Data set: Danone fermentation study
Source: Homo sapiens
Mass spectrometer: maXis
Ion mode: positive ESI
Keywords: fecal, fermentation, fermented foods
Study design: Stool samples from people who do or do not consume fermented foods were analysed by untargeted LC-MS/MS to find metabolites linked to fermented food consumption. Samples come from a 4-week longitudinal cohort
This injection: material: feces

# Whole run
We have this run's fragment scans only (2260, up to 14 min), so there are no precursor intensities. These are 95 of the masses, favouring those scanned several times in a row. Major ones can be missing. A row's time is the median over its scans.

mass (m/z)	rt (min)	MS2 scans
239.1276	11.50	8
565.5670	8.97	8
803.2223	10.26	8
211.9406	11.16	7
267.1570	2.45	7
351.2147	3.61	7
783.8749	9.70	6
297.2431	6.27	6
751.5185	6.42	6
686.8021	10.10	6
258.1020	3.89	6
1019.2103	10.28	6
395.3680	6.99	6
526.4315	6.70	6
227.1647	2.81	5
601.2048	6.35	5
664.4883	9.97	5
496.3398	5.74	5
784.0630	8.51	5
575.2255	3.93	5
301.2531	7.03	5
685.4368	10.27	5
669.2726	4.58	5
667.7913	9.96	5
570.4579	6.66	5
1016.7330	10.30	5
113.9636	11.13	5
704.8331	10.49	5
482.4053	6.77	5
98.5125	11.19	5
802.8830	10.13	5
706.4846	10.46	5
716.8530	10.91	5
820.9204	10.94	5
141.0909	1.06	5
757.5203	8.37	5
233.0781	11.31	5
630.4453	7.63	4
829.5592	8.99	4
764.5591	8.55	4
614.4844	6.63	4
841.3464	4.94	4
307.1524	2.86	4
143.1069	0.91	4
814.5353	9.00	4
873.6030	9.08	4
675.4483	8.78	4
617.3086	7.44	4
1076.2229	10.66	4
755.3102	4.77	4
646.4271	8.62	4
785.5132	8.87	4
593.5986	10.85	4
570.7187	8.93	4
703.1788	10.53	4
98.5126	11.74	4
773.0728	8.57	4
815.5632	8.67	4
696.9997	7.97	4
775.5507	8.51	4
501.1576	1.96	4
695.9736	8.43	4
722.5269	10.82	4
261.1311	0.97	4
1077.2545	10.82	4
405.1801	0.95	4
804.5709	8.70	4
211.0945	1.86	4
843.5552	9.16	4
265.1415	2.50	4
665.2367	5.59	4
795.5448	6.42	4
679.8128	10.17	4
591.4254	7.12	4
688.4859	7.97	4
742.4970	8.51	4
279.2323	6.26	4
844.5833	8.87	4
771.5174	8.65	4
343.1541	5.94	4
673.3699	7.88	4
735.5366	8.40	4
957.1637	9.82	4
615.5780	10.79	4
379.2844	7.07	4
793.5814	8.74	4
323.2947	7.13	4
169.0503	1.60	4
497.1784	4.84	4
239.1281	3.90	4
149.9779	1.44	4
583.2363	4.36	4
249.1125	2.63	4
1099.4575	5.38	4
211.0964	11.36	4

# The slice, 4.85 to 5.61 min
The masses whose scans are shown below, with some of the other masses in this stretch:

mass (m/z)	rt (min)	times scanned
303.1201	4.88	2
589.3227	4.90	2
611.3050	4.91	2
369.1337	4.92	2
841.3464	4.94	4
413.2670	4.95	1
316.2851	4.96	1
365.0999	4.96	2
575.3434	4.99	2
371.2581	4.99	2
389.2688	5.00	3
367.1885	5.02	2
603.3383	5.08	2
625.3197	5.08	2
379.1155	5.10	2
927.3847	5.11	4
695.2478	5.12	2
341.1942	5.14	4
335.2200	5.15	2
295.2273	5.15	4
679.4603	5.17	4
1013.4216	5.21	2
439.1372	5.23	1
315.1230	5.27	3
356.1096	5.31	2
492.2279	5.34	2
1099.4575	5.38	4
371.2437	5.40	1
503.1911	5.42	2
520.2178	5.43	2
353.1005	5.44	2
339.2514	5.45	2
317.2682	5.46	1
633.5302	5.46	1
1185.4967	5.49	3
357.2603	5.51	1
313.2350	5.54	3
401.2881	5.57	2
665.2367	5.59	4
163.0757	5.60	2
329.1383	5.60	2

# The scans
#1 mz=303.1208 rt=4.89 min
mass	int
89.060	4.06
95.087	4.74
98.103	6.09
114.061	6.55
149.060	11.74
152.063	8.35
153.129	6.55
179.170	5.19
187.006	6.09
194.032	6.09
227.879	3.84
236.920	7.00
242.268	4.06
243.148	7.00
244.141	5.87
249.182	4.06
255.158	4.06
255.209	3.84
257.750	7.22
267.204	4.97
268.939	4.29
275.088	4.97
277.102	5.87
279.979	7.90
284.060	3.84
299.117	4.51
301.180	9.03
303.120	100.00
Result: Best ion formula, uncertain: C15H20NaO5+. This scan alone may not settle the call.

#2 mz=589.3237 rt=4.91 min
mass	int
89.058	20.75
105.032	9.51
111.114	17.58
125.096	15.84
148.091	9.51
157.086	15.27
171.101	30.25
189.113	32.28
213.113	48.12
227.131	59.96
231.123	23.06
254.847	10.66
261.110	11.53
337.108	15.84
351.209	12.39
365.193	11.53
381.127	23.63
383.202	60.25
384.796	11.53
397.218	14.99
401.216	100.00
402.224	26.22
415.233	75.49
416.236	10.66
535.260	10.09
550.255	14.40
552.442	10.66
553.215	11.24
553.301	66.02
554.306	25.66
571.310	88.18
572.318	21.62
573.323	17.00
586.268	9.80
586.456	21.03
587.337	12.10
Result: Best ion formula, uncertain: C29H49O12+.
Fragment ions:
  105.032 = C7H5O+
  125.096 = C8H13O+
  157.086 = C8H13O3+
  171.101 = C9H15O3+
  189.113 = C9H17O4+
  213.113 = C11H17O4+
  231.123 = C11H19O5+
  365.193 = C20H29O6+
  401.216 = C20H33O8+
  402.224 = C20H34O8+•
  415.233 = C21H35O8+
  553.301 = C29H45O10+
  571.310 = C29H47O11+
  572.318 = C29H48O11+•

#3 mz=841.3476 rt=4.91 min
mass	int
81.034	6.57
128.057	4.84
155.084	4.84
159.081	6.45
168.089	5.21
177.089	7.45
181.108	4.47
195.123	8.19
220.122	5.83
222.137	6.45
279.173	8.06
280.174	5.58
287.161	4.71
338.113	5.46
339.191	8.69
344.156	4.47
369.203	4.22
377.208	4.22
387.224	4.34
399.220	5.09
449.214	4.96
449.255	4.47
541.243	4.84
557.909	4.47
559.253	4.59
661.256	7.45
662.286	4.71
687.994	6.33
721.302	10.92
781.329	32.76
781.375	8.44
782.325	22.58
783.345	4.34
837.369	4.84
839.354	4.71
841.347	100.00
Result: Best ion formula, uncertain: C38H58NaO19+. This scan alone may not settle the call.
Fragment ions:
  81.034 = C5H5O+
  177.089 = C9H14NaO2+
  195.123 = C8H19O5+
  287.161 = C16H24NaO3+
  339.191 = C20H28NaO3+
  344.156 = C27H20+•
  369.203 = C21H30NaO4+
  377.208 = C23H30NaO3+
  399.220 = C17H35O10+
  449.214 = C22H34NaO8+
  449.255 = C25H37O7+
  541.243 = C21H42NaO14+
  661.256 = C26H45O19+
  781.329 = C38H53O17+
  783.345 = C38H55O17+
  841.347 = C38H58NaO19+ precursor

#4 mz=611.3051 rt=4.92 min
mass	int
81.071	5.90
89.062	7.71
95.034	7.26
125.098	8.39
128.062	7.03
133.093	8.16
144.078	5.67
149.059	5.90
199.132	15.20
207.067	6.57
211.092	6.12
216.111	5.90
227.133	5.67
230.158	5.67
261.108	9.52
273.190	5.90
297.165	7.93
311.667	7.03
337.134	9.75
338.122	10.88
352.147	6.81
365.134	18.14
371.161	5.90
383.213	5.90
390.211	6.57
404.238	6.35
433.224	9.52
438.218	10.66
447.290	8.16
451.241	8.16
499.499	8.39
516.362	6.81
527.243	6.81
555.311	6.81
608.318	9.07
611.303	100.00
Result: The ion is C29H48NaO12+. This scan alone may not settle the call.

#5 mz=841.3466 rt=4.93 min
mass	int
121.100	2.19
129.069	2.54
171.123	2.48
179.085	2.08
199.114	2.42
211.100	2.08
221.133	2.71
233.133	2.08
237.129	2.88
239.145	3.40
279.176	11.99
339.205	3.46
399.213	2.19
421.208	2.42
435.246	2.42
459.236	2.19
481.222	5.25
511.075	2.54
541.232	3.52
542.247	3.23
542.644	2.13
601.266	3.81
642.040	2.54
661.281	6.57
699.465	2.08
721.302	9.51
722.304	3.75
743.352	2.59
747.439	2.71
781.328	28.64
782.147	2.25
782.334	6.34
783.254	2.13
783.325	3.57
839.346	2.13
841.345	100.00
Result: Best ion formula, uncertain: C38H58NaO19+. This scan alone may not settle the call.
Fragment ions:
  121.100 = C9H13+
  129.069 = C10H9+
  179.085 = C14H11+
  221.133 = C17H17+
  233.133 = C18H17+
  399.213 = C22H32NaO5+
  421.208 = C19H33O10+
  481.222 = C19H38NaO12+
  541.232 = C19H41O17+
  542.247 = C28H39NaO9+•
  661.281 = C32H46NaO13+
  743.352 = C36H55O16+
  841.345 = C38H58NaO19+ precursor

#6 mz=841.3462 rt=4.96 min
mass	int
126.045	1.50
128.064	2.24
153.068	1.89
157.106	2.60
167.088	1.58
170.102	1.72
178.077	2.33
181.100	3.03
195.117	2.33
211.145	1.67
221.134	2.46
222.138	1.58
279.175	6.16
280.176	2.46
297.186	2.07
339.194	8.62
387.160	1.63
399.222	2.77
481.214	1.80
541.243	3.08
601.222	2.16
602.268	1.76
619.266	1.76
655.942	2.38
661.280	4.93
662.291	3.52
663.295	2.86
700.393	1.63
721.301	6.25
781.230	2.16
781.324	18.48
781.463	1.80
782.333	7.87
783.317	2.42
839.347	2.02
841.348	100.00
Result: Best ion formula, uncertain: C38H58NaO19+. This scan alone may not settle the call.
Fragment ions:
  178.077 = C14H10+•
  181.100 = C14H13+
  195.117 = C15H15+
  279.175 = C20H23O+
  387.160 = C25H23O4+
  399.222 = C17H35O10+
  481.214 = C17H37O15+
  601.222 = C29H38NaO12+
  661.280 = C32H46NaO13+
  662.291 = C32H47NaO13+•
  663.295 = C32H48NaO13+
  721.301 = C34H50NaO15+
  781.324 = C36H54NaO17+
  841.348 = C38H58NaO19+ precursor

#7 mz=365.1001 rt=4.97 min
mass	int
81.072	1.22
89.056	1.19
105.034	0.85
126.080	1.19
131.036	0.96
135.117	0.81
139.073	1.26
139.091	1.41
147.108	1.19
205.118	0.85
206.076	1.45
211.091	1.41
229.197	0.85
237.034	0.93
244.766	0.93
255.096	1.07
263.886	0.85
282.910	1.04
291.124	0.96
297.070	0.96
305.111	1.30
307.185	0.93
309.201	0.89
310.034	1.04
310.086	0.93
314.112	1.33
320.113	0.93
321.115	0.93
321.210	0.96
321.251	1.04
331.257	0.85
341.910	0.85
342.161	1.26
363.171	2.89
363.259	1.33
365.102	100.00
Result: Best ion formula, uncertain: C19H18NaO6+. This scan alone may not settle the call.

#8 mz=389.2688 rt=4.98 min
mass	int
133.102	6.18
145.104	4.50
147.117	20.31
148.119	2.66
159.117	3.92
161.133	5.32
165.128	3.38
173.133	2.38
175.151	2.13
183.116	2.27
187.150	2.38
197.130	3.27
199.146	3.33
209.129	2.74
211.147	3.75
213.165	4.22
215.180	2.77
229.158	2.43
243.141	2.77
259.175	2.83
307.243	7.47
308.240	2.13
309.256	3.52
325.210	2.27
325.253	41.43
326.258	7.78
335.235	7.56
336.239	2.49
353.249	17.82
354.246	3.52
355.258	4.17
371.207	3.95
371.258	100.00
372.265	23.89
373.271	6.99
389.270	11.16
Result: [M+H]+ of C24H36O4; a weak lead is 3,12-Diketocholanic acid, CC(CCC(=O)O)C1CCC2C3CCC4CC(=O)CCC4(C)C3CC(=O)C12C or something close to it.
Ranked candidates for C24H36O4 [M+H]+:
  3,12-Diketocholanic acid, CC(CCC(=O)O)C1CCC2C3CCC4CC(=O)CCC4(C)C3CC(=O)C12C (0.32)
  7,12-Dioxo-5beta-cholan-24-oic acid, CC(CCC(=O)O)C1CCC2C3C(=O)CC4CCCCC4(C)C3CC(=O)C12C (0.05)
  not listed (0.63)
Fragment ions:
  133.102 = C10H13+
  147.117 = C11H15+
  161.133 = C12H17+
  307.243 = C23H31+
  325.253 = C23H33O+
  335.235 = C24H31O+
  353.249 = C24H33O2+
  371.258 = C24H35O3+
  372.265 = C24H36O3+•
  389.270 = C24H37O4+ precursor

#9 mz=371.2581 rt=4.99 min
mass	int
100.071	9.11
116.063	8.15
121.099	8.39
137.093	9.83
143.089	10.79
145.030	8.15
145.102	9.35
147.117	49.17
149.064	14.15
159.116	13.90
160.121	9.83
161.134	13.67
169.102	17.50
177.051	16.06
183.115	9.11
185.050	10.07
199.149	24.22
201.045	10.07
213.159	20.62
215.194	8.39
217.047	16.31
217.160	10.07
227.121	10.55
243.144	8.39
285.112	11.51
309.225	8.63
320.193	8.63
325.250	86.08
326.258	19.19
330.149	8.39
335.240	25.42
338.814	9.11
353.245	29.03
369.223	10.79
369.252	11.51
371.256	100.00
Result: Comes out with scan 8, and the two masses fit one molecule, C24H36O4, as [M+H]+ there and [M+H-H2O]+ here. So this ion is probably C24H35O3+.

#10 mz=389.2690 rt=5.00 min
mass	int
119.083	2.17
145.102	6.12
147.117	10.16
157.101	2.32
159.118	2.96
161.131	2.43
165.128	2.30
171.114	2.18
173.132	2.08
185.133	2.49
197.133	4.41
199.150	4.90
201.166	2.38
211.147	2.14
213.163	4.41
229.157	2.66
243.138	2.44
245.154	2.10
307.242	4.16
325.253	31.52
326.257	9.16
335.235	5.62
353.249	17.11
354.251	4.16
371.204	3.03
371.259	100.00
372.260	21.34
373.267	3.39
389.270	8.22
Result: [M+H]+ of C24H36O4; a weak lead is 3,12-Diketocholanic acid, CC(CCC(=O)O)C1CCC2C3CCC4CC(=O)CCC4(C)C3CC(=O)C12C or something close to it. Likely class: Steroids and steroid derivatives.
Ranked candidates for C24H36O4 [M+H]+:
  3,12-Diketocholanic acid, CC(CCC(=O)O)C1CCC2C3CCC4CC(=O)CCC4(C)C3CC(=O)C12C (0.32)
  7,12-Dioxo-5beta-cholan-24-oic acid, CC(CCC(=O)O)C1CCC2C3C(=O)CC4CCCCC4(C)C3CC(=O)C12C (0.05)
  not listed (0.63)
Fragment ions:
  147.117 = C11H15+
  197.133 = C15H17+
  213.163 = C16H21+
  307.242 = C23H31+
  325.253 = C23H33O+
  335.235 = C24H31O+
  353.249 = C24H33O2+
  371.259 = C24H35O3+
  389.270 = C24H37O4+ precursor

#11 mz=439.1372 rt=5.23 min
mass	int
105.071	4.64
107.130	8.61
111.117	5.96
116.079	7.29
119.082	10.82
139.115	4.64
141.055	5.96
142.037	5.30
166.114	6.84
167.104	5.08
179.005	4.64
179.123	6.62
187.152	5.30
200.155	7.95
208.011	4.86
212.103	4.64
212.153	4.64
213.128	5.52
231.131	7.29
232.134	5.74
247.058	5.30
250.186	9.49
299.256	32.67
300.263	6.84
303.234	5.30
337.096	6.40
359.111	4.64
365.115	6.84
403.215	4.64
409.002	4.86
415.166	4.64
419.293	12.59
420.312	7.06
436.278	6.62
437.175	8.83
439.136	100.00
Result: By mass alone: 141.055 C7H9O3+, 111.117 C8H15+, 105.071 C8H9+.

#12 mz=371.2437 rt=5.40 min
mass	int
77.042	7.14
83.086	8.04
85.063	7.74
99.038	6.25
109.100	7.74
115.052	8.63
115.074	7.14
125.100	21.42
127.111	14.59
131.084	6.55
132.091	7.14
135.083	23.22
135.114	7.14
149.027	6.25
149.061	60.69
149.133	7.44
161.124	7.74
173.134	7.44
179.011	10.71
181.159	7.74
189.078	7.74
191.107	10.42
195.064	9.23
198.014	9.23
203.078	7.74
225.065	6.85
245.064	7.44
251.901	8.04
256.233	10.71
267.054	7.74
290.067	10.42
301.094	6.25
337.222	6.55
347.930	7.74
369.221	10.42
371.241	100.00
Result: Best ion formula, uncertain: C20H35O6+. This scan alone may not settle the call.

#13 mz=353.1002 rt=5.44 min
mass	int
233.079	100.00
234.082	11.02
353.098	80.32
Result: Likely formula C18H18O6 ([M+Na]+, ion C18H18NaO6+).
Ranked candidates for C18H18O6 [M+Na]+:
  O=C(OCCOCCOC(=O)c1ccccc1O)c1ccccc1 (in silico) (0.19)
  not listed (0.81)

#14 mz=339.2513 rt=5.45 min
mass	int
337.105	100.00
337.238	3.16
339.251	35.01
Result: Best ion formula, uncertain: C18H36NaO4+. Some main peaks are unassigned, so the spectrum may be mixed.

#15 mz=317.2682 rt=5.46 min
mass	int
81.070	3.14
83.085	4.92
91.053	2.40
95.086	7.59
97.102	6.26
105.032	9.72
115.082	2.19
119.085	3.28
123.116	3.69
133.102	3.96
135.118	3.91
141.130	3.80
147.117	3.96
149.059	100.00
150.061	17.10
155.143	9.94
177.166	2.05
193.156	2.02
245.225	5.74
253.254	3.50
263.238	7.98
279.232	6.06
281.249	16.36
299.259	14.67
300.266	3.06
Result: Likely formula C18H36O4 ([M+H]+, ion C18H37O4+).

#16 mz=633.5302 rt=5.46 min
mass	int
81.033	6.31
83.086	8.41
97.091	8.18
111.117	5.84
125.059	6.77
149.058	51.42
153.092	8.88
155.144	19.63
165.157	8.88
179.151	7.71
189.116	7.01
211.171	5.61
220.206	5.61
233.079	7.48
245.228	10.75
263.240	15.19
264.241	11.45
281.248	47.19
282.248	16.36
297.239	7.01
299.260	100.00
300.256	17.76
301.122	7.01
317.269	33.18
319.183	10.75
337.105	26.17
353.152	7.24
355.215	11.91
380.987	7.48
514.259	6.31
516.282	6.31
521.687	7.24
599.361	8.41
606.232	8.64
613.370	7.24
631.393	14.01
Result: Appears at about the same time as scan 15, and the two masses fit one molecule, C18H36O4, as [M+H]+ there and [2M+H]+ here. The ion is then C36H73O8+.

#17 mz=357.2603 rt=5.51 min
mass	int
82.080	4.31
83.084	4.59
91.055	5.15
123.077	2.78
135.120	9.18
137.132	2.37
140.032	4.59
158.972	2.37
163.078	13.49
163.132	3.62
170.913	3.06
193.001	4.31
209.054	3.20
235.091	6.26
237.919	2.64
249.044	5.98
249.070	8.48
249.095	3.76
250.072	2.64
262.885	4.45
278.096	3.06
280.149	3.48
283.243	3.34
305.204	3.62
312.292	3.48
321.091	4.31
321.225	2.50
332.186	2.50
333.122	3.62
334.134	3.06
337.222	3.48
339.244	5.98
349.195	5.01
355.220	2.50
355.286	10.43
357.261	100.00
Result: Best ion formula, uncertain: C18H38NaO5+. This ion alone may not settle the call.

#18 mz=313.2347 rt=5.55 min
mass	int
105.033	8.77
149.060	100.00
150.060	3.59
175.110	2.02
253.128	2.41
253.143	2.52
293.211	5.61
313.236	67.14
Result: The ion is C16H34NaO4+. This ion alone may not settle the call.

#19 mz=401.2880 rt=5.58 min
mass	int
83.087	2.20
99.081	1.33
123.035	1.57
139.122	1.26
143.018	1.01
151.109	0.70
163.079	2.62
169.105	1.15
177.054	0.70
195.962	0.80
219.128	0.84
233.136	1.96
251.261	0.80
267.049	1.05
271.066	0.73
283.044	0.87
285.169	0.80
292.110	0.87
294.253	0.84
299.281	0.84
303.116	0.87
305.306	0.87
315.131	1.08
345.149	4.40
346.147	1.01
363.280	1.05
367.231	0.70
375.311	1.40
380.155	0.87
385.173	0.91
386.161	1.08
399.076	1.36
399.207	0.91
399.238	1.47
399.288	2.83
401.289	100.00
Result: Best ion formula, uncertain: C20H42NaO6+. This ion alone may not settle the call.

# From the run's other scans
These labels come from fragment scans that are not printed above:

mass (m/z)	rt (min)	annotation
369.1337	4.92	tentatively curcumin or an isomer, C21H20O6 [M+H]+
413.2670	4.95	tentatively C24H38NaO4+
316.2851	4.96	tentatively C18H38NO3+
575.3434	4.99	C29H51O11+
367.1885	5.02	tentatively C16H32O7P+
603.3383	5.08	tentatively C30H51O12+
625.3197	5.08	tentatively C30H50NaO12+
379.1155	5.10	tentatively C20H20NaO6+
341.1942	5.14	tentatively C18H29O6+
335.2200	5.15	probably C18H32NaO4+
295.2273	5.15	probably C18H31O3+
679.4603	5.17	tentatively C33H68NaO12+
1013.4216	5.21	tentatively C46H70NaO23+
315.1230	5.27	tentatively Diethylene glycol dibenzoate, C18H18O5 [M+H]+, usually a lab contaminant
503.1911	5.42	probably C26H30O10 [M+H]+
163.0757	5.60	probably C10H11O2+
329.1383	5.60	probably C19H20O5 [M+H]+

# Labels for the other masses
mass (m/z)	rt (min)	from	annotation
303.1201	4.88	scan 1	tentatively C15H20NaO5+
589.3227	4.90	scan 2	tentatively C29H49O12+
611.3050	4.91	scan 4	probably C29H48NaO12+
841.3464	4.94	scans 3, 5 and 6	tentatively C38H58NaO19+
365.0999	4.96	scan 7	tentatively C19H18NaO6+
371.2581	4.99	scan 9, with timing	probably [M+H-H2O]+ of the molecule that gives 389.2688 (tentatively 3,12-Diketocholanic acid or an isomer)
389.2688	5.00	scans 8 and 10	tentatively 3,12-Diketocholanic acid or an isomer, C24H36O4 [M+H]+
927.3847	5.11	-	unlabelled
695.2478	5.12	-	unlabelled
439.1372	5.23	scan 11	unlabelled
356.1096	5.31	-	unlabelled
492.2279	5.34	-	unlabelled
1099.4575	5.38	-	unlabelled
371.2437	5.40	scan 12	tentatively C20H35O6+
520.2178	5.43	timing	probably [M+NH4]+ of the molecule that gives 503.1911 (C26H30O10)
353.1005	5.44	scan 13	probably C18H18O6 [M+Na]+
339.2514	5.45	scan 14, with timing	probably [M+Na]+ of the molecule that gives 317.2682 (C18H36O4)
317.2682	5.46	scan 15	probably C18H36O4 [M+H]+
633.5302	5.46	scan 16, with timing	probably [2M+H]+ of the molecule that gives 317.2682 (C18H36O4)
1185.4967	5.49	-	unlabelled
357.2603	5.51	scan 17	tentatively C18H38NaO5+
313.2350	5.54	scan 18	probably C16H34NaO4+
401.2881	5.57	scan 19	tentatively C20H42NaO6+
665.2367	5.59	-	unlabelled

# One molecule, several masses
- At 5.00 min, 2 masses probably come from one molecule, tentatively 3,12-Diketocholanic acid or an isomer (C24H36O4): 389.2688 [M+H]+ and 371.2581 [M+H-H2O]+.
- At 5.42 min, 2 masses probably come from one molecule, C26H30O10: 503.1911 [M+H]+ and 520.2178 [M+NH4]+.
- At 5.46 min, 3 masses probably come from one molecule, C18H36O4: 317.2682 [M+H]+, 339.2514 [M+Na]+ and 633.5302 [2M+H]+.